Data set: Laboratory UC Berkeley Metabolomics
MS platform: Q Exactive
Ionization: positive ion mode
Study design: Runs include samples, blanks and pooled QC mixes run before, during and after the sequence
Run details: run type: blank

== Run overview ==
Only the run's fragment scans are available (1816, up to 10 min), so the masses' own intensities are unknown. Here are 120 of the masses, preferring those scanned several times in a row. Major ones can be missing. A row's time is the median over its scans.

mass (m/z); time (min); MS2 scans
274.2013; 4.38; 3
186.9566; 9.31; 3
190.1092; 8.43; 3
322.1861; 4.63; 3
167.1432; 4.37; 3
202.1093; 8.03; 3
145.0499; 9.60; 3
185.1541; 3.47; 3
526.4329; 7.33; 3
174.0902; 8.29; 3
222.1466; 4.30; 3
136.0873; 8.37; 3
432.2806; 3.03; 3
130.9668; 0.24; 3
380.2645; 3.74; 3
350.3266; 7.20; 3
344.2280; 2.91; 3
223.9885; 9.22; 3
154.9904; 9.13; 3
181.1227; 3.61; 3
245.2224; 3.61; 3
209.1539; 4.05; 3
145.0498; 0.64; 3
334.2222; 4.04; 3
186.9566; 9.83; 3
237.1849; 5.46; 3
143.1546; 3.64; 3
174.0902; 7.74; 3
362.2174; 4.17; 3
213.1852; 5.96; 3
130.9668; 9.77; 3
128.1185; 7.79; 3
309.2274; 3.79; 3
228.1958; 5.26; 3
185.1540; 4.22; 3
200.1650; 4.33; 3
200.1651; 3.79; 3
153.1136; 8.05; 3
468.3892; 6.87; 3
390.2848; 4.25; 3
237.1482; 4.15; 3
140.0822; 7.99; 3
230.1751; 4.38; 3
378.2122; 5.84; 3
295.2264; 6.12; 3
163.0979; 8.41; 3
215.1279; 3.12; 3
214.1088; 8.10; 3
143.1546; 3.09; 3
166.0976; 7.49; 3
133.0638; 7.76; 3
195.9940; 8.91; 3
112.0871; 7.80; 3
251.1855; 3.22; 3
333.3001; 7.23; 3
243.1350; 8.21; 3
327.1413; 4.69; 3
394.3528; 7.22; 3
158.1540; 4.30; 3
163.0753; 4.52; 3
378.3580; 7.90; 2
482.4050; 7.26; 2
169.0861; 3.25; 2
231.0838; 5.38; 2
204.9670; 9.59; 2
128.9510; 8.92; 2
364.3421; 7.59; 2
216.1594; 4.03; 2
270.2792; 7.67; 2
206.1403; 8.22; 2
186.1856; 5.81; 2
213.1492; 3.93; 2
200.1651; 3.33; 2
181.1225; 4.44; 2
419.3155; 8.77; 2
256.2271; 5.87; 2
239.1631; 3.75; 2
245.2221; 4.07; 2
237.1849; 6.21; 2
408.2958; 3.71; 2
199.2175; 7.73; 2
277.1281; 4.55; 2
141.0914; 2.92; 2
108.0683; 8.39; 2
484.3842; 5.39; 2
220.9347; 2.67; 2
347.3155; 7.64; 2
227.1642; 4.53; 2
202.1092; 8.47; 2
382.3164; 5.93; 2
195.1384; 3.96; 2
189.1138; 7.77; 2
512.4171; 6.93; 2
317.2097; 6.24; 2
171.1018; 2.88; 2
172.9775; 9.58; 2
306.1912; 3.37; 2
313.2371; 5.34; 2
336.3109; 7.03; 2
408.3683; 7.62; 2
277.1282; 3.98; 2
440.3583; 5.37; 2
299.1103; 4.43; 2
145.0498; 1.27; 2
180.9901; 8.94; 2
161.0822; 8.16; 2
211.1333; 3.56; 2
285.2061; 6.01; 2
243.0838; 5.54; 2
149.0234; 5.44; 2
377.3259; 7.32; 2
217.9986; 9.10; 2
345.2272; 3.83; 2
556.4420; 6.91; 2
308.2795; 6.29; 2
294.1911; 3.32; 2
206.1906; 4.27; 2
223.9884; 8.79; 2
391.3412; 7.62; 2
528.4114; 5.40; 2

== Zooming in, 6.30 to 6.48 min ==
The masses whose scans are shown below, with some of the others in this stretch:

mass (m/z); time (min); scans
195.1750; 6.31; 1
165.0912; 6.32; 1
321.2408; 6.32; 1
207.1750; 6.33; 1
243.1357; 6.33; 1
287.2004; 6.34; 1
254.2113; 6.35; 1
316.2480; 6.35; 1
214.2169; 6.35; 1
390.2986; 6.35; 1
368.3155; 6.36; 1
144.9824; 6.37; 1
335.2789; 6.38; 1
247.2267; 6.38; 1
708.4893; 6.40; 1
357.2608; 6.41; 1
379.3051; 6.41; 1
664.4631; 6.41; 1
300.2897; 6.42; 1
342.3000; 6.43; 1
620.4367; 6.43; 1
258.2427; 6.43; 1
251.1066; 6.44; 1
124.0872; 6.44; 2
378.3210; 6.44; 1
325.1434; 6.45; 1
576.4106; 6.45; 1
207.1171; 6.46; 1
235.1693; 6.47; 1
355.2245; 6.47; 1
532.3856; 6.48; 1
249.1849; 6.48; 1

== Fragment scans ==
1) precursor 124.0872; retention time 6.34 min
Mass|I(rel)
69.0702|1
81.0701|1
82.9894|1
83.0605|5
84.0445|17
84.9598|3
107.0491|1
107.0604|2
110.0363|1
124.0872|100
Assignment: Tentative composition C6H10N3+.

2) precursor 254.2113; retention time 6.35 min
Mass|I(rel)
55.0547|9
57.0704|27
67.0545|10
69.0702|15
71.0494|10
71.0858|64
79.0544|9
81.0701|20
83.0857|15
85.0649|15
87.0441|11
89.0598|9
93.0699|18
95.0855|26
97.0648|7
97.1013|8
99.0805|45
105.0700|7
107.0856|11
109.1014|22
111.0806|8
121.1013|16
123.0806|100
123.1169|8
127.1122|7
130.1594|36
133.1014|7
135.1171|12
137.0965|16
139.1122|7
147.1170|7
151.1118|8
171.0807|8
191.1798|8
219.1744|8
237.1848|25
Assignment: The ion is C15H28NO2+.
Peak formulas, by exact mass: 55.0547 C4H7+ loss of C11H21NO2; 57.0704 C4H9+ loss of C11H19NO2; 67.0545 C5H7+ loss of C10H21NO2; 69.0702 C5H9+ loss of C10H19NO2; 71.0494 C4H7O+ loss of C11H21NO; 71.0858 C5H11+ loss of C10H17NO2; 79.0544 C6H7+ loss of C9H21NO2; 81.0701 C6H9+ loss of C9H19NO2; 83.0857 C6H11+ loss of C9H17NO2; 85.0649 C5H9O+ loss of C10H19NO; 87.0441 C4H7O2+ loss of C11H21N; 93.0699 C7H9+ loss of C8H19NO2; 95.0855 C7H11+ loss of C8H17NO2; 97.0648 C6H9O+ loss of C9H19NO; 97.1013 C7H13+ loss of C8H15NO2; 99.0805 C6H11O+ loss of C9H17NO; 105.0700 C8H9+; 107.0856 C8H11+ loss of C7H17NO2; 109.1014 C8H13+ loss of C7H15NO2; 111.0806 C7H11O+ loss of C8H17NO; 121.1013 C9H13+ loss of C6H15NO2; 123.0806 C8H11O+ loss of C7H17NO; 123.1169 C9H15+ loss of C6H13NO2; 127.1122 C8H15O+ loss of C7H13NO; 133.1014 C10H13+; 135.1171 C10H15+ loss of C5H13NO2; 137.0965 C9H13O+ loss of C6H15NO; 139.1122 C9H15O+ loss of C6H13NO; 151.1118 C10H15O+ loss of C5H13NO; 191.1798 C14H23+ loss of CH5NO2; 219.1744 C15H23O+ loss of H2O + NH3; 237.1848 C15H25O2+ loss of NH3

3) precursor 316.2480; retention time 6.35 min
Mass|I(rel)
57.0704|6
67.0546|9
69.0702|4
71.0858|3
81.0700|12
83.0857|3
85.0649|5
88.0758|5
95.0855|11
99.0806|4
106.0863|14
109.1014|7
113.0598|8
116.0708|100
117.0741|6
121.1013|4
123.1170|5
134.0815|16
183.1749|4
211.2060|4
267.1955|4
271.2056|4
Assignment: The ion is C17H34NO4+.
Peak formulas, by exact mass: 57.0704 C4H9+; 67.0546 C5H7+; 81.0700 C6H9+; 85.0649 C5H9O+; 95.0855 C7H11+; 99.0806 C6H11O+; 109.1014 C8H13+; 113.0598 C6H9O2+; 121.1013 C9H13+; 123.1170 C9H15+ loss of C8H19NO4; 183.1749 C12H23O+ loss of C5H11NO3

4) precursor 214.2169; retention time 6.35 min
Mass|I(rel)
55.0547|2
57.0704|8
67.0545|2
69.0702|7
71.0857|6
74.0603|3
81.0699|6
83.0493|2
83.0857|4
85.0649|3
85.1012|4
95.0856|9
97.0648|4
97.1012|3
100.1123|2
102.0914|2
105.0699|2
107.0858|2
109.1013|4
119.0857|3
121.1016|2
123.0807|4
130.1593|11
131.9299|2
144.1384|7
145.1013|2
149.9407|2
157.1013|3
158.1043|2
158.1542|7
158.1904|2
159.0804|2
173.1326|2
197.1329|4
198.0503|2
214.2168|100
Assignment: Tentative composition C13H28NO+. The call may need more than this one scan.
Possible structures for C13H27NO [M+H]+ (probability): N,N-dimethylundecanamide, CCCCCCCCCCC(=O)N(C)C: 6%; N-methyldodecanamide, CCCCCCCCCCCC(=O)NC: 4%; Tridecanamide, CCCCCCCCCCCCC(N)=O: 3%; something else: 87%
Peak formulas, by exact mass: 55.0547 C4H7+ loss of C9H21NO; 57.0704 C4H9+ loss of C9H19NO; 67.0545 C5H7+; 69.0702 C5H9+ loss of C8H19NO; 71.0857 C5H11+ loss of C8H17NO; 74.0603 C3H8NO+ loss of C10H20; 81.0699 C6H9+; 83.0493 C5H7O+; 83.0857 C6H11+ loss of C7H17NO; 85.0649 C5H9O+ loss of C8H19N; 85.1012 C6H13+ loss of C7H15NO; 95.0856 C7H11+; 97.0648 C6H9O+; 97.1012 C7H13+ loss of C6H15NO; 100.1123 C6H14N+ loss of C7H14O; 102.0914 C5H12NO+ loss of C8H16; 107.0858 C8H11+; 109.1013 C8H13+; 130.1593 C8H20N+ loss of C5H8O; 144.1384 C8H18NO+ loss of C5H10; 158.1542 C9H20NO+ loss of C4H8; 158.1904 C10H24N+ loss of C3H4O; 214.2168 C13H28NO+ precursor

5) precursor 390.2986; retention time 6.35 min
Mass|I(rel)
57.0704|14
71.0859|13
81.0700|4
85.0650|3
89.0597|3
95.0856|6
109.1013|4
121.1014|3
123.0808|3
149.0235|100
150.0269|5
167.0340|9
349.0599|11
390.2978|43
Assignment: Small ions: 95.0856 C7H11+, 71.0859 C5H11+, 57.0704 C4H9+.

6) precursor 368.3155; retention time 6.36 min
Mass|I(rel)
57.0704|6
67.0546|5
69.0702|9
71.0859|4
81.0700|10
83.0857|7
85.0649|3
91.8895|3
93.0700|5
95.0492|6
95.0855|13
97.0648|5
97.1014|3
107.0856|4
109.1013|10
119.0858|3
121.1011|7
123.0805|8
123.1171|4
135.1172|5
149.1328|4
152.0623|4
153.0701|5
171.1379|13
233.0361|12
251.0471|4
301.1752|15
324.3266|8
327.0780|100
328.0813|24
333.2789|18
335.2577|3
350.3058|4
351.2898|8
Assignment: Tentative composition C22H42NO3+. Much of the strong signal is not assigned to this ion.

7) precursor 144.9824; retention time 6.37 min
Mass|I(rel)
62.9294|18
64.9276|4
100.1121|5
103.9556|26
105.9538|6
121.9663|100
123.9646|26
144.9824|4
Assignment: Likely inorganic or metal-containing ion.

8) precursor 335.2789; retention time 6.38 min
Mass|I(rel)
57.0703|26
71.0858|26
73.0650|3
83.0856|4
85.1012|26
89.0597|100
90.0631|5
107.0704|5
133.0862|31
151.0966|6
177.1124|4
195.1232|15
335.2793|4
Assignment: [M+H]+ of C18H38O5; a weak lead is 2-[2-[2-(2-decoxyethoxy)ethoxy]ethoxy]ethanol, CCCCCCCCCCOCCOCCOCCOCCO or something close to it. Class: Organooxygen compounds.
Peak formulas, by exact mass: 57.0703 C4H9+; 71.0858 C5H11+; 85.1012 C6H13+; 107.0704 C4H11O3+; 151.0966 C6H15O4+ loss of C12H24O; 195.1232 C8H19O5+ loss of C10H20; 335.2793 C18H39O5+ precursor

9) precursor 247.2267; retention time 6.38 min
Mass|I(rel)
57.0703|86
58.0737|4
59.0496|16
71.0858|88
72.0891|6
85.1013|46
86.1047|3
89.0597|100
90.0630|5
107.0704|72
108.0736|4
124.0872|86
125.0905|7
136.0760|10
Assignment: [M+H]+ of C14H30O3; a weak lead is 2-(2-decoxyethoxy)ethanol, CCCCCCCCCCOCCOCCO or something close to it.
Peak formulas, by exact mass: 57.0703 C4H9+ loss of C10H22O3; 59.0496 C3H7O+ loss of C11H24O2; 71.0858 C5H11+ loss of C9H20O3; 85.1013 C6H13+ loss of C8H18O3; 107.0704 C4H11O3+ loss of C10H20

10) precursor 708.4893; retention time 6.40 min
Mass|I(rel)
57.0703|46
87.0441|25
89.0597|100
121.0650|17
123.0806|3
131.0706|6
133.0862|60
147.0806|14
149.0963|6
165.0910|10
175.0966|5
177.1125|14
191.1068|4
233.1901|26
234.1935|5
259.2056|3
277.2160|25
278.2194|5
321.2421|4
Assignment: [M+NH4]+ of C36H66O12, probably Octoxynol-11, CC(C)(C)CC(C)(C)c1ccc(OCCOCCOCCOCCOCCOCCOCCOCCOCCOCCOCCO)cc1.
Possible structures for C36H66O12 [M+NH4]+ (probability): Octoxynol-11, CC(C)(C)CC(C)(C)c1ccc(OCCOCCOCCOCCOCCOCCOCCOCCOCCOCCOCCO)cc1: 76%; CCCCCCCCc1ccc(OCCOCCOCCOCCOCCOCCOCCOCCOCCOCCOCCO)cc1: 3%; something else: 21%
Peak formulas, by exact mass: 57.0703 C4H9+ from *C(C)(C)C; 87.0441 C4H7O2+; 89.0597 C4H9O2+ from *CCOCCO; 121.0650 C8H9O+; 131.0706 C6H11O3+; 133.0862 C6H13O3+ from *CCOCCOCCO; 147.0806 C10H11O+; 149.0963 C10H13O+; 165.0910 C10H13O2+; 175.0966 C8H15O4+; 177.1125 C8H17O4+ from *CCOCCOCCOCCO; 233.1901 C16H25O+ from *CCOc1ccc(C(C)(C)CC(C)(C)C)cc1; 277.2160 C18H29O2+ from *CCOCCOc1ccc(C(C)(C)CC(C)(C)C)cc1

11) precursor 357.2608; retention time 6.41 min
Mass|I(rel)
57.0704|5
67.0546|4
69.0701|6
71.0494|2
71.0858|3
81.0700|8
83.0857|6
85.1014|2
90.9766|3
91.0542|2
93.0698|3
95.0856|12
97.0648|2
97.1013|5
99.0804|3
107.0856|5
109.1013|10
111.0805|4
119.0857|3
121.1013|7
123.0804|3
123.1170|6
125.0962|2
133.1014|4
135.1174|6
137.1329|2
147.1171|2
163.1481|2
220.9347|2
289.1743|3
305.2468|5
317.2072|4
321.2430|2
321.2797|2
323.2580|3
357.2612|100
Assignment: Elutes with scan 8, and the two masses fit one molecule, C18H38O5, as [M+H]+ there and [M+Na]+ here. [M+Na]+ of C18H38O5; a weak lead is 2-[2-[2-(2-decoxyethoxy)ethoxy]ethoxy]ethanol, CCCCCCCCCCOCCOCCOCCOCCO or something close to it. Another ion of the same compound would help confirm this.
Peak formulas, by exact mass: 57.0704 C4H9+; 67.0546 C5H7+; 69.0701 C5H9+; 71.0494 C4H7O+; 71.0858 C5H11+; 81.0700 C6H9+; 83.0857 C6H11+; 85.1014 C6H13+; 91.0542 C7H7+; 93.0698 C7H9+; 95.0856 C7H11+; 97.0648 C6H9O+; 97.1013 C7H13+; 99.0804 C6H11O+; 107.0856 C8H11+; 109.1013 C8H13+; 111.0805 C7H11O+; 119.0857 C9H11+; 121.1013 C9H13+; 123.0804 C8H11O+; 123.1170 C9H15+; 125.0962 C8H13O+; 133.1014 C10H13+; 135.1174 C10H15+; 137.1329 C10H17+; 147.1171 C11H15+; 163.1481 C12H19+; 357.2612 C18H38NaO5+ precursor

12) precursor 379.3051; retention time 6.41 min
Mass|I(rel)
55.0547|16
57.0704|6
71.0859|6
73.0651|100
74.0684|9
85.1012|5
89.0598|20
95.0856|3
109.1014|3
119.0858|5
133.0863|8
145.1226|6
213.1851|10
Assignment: Tentative composition C20H43O6+.
Possible structures for C20H42O6 [M+H]+ (probability): 4-[4-[4-[4-(4-hydroxybutoxy)butoxy]butoxy]butoxy]butan-1-ol, OCCCCOCCCCOCCCCOCCCCOCCCCO: 35%; something else: 65%
Peak formulas, by exact mass: 55.0547 C4H7+; 57.0704 C4H9+; 71.0859 C5H11+; 73.0651 C4H9O+; 85.1012 C6H13+; 89.0598 C4H9O2+; 119.0858 C9H11+; 133.0863 C6H13O3+; 145.1226 C8H17O2+

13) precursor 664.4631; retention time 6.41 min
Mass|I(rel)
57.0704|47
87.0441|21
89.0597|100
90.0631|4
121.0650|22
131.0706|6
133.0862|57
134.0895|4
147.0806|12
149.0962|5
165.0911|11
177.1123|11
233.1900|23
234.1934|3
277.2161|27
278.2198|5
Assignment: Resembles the [M+NH4]+ spectrum of Nonoxynol-9 (CCCCCCCCCc1ccc(OCCOCCOCCOCCOCCOCCOCCOCCOCCO)cc1, m/z 634.4525); the precursor differs by +CH2O. Formula C34H62O11, [M+NH4]+. The formula is firmer than the structure.
Peak formulas, by exact mass: 57.0704 C4H9+; 87.0441 C4H7O2+; 89.0597 C4H9O2+; 121.0650 C8H9O+; 131.0706 C6H11O3+; 133.0862 C6H13O3+; 147.0806 C10H11O+; 149.0962 C10H13O+; 165.0911 C10H13O2+; 177.1123 C8H17O4+; 277.2161 C18H29O2+

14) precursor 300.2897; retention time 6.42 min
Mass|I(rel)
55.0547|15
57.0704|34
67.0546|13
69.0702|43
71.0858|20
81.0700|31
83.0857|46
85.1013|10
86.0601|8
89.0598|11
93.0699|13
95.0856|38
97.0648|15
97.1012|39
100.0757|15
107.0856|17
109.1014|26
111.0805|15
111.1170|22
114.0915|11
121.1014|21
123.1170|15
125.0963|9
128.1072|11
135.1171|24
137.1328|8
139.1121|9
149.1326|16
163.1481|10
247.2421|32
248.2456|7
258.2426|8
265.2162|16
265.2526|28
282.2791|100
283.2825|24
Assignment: The ion is C18H38NO2+.
Peak formulas, by exact mass: 55.0547 C4H7+; 57.0704 C4H9+; 67.0546 C5H7+; 69.0702 C5H9+; 71.0858 C5H11+; 81.0700 C6H9+; 83.0857 C6H11+; 85.1013 C6H13+; 86.0601 C4H8NO+; 93.0699 C7H9+; 95.0856 C7H11+; 97.0648 C6H9O+; 97.1012 C7H13+; 100.0757 C5H10NO+; 107.0856 C8H11+; 109.1014 C8H13+; 111.0805 C7H11O+; 111.1170 C8H15+ loss of C10H23NO2; 114.0915 C6H12NO+ loss of C12H26O; 121.1014 C9H13+; 123.1170 C9H15+; 125.0963 C8H13O+; 128.1072 C7H14NO+ loss of C11H24O; 135.1171 C10H15+; 137.1328 C10H17+; 139.1121 C9H15O+; 149.1326 C11H17+; 163.1481 C12H19+; 247.2421 C18H31+ loss of 2 H2O + NH3; 258.2426 C15H32NO2+ loss of C3H6; 265.2526 C18H33O+ loss of H2O + NH3; 282.2791 C18H36NO+ loss of H2O

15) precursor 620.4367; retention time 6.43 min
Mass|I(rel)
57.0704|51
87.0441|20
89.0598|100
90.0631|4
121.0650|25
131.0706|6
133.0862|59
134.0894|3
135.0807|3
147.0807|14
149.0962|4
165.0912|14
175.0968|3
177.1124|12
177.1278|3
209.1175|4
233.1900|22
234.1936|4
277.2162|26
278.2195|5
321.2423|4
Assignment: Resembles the [M+NH4]+ spectrum of Nonoxynol-9 (CCCCCCCCCc1ccc(OCCOCCOCCOCCOCCOCCOCCOCCOCCO)cc1, m/z 634.4525); the precursor differs by -CH2. That gives C32H58O10 ([M+NH4]+). Reads as one CH2 fewer (demethylated form or lower homolog). Treat the relationship as a lead only.
Peak formulas, by exact mass: 57.0704 C4H9+; 87.0441 C4H7O2+; 89.0598 C4H9O2+; 121.0650 C8H9O+; 131.0706 C6H11O3+; 133.0862 C6H13O3+; 135.0807 C9H11O+; 147.0807 C10H11O+; 149.0962 C10H13O+; 165.0912 C10H13O2+; 175.0968 C8H15O4+; 177.1124 C8H17O4+; 209.1175 C12H17O3+; 233.1900 C16H25O+; 277.2162 C18H29O2+; 321.2423 C20H33O3+

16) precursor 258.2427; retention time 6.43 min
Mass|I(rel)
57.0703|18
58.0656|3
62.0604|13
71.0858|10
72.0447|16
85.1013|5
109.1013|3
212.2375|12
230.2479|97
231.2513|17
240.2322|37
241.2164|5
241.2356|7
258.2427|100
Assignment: Ion C15H32NO2+, likely [M+H]+ of C15H31NO2; structure open.
Possible structures for C15H31NO2 [M+H]+ (probability): CCCCCCCCCCCCN(C=O)CCO (in silico): 20%; something else: 80%
Peak formulas, by exact mass: 57.0703 C4H9+; 62.0604 C2H8NO+ loss of C13H24O; 71.0858 C5H11+ loss of C10H21NO2; 72.0447 C3H6NO+ loss of C12H26O; 85.1013 C6H13+ loss of C9H19NO2; 212.2375 C14H30N+ loss of CH2O2; 230.2479 C14H32NO+ loss of CO; 240.2322 C15H30NO+ loss of H2O; 241.2164 C15H29O2+ loss of NH3; 258.2427 C15H32NO2+ precursor

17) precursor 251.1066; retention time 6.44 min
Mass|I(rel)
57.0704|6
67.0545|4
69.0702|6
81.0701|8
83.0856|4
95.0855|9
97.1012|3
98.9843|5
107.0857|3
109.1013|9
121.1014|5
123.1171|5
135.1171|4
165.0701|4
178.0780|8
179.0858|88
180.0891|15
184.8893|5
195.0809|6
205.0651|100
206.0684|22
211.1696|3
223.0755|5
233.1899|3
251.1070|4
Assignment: The ion is C17H15O2+.
Peak formulas, by exact mass: 67.0545 C5H7+ loss of C12H8O2; 69.0702 C5H9+ loss of C12H6O2; 81.0701 C6H9+ loss of C11H6O2; 165.0701 C13H9+ loss of C4H6O2; 179.0858 C14H11+ loss of C3H4O2; 195.0809 C14H11O+ loss of C3H4O; 205.0651 C15H9O+ loss of C2H6O; 223.0755 C15H11O2+ loss of C2H4; 251.1070 C17H15O2+ precursor

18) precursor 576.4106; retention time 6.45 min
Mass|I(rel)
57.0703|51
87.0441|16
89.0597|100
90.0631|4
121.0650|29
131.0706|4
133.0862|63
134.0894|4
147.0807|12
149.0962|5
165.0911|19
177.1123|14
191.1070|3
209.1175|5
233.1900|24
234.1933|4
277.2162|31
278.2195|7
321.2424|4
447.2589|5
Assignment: Tentatively Anapoe-X-114, CC(C)(C)CC(C)(C)c1ccc(OCCOCCOCCOCCOCCOCCOCCOCCO)cc1 (C30H54O9, [M+NH4]+).
Possible structures for C30H54O9 [M+NH4]+ (probability): Anapoe-X-114, CC(C)(C)CC(C)(C)c1ccc(OCCOCCOCCOCCOCCOCCOCCOCCO)cc1: 54%; CCCCCCCCc1ccc(OCCOCCOCCOCCOCCOCCOCCOCCO)cc1: 11%; something else: 35%
Peak formulas, by exact mass: 57.0703 C4H9+; 87.0441 C4H7O2+; 89.0597 C4H9O2+; 121.0650 C8H9O+; 131.0706 C6H11O3+; 133.0862 C6H13O3+; 147.0807 C10H11O+; 149.0962 C10H13O+; 165.0911 C10H13O2+; 177.1123 C8H17O4+; 209.1175 C12H17O3+; 233.1900 C16H25O+; 277.2162 C18H29O2+; 447.2589 C22H39O9+ loss of C8H19N

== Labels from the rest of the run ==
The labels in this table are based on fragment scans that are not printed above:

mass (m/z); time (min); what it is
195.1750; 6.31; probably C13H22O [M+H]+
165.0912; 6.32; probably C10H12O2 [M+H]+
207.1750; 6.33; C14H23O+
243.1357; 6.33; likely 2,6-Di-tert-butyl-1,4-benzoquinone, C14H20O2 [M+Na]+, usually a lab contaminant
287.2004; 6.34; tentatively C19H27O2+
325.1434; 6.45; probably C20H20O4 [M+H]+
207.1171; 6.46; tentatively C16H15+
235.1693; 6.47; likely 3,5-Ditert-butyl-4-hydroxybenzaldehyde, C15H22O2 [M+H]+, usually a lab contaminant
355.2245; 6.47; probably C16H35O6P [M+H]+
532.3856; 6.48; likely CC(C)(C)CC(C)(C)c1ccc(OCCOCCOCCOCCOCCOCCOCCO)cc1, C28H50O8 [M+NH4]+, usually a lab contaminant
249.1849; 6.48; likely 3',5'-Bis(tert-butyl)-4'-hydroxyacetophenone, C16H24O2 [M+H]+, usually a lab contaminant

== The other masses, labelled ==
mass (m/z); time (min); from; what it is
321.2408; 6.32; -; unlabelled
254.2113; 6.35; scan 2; C15H28NO2+
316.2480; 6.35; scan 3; C17H34NO4+
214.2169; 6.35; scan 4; tentatively C13H28NO+
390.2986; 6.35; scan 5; unlabelled
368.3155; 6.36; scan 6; tentatively C22H42NO3+ (the spectrum may be mixed)
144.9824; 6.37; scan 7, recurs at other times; probably an inorganic or metal-containing ion (perhaps background, or a peak's tail)
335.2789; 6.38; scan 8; tentatively 2-[2-[2-(2-decoxyethoxy)ethoxy]ethoxy]ethanol or an isomer, C18H38O5 [M+H]+, usually a lab contaminant
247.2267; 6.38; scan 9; tentatively 2-(2-decoxyethoxy)ethanol or an isomer, C14H30O3 [M+H]+, usually a lab contaminant
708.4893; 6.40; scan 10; likely Octoxynol-11, C36H66O12 [M+NH4]+, usually a lab contaminant
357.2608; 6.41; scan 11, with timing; probably [M+Na]+ of the molecule that gives 335.2789 (C18H38O5), usually a lab contaminant
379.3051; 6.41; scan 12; tentatively C20H43O6+
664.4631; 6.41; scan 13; probably C34H62O11 [M+NH4]+, in a PEG-type series, so probably a contaminant
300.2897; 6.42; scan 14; C18H38NO2+
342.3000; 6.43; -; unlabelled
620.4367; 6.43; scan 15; probably C32H58O10 [M+NH4]+, in a PEG-type series, so probably a contaminant
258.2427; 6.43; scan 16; probably C15H31NO2 [M+H]+
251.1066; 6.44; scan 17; C17H15O2+
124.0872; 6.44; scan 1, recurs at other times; tentatively C6H10N3+ (perhaps background, or a peak's tail)
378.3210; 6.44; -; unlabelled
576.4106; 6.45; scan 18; tentatively Anapoe-X-114, C30H54O9 [M+NH4]+, usually a lab contaminant

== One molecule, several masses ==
- At 6.38 min, 2 masses probably come from one molecule, tentatively 2-[2-[2-(2-decoxyethoxy)ethoxy]ethoxy]ethanol or an isomer (C18H38O5), usually a lab contaminant: 335.2789 [M+H]+ and 357.2608 [M+Na]+.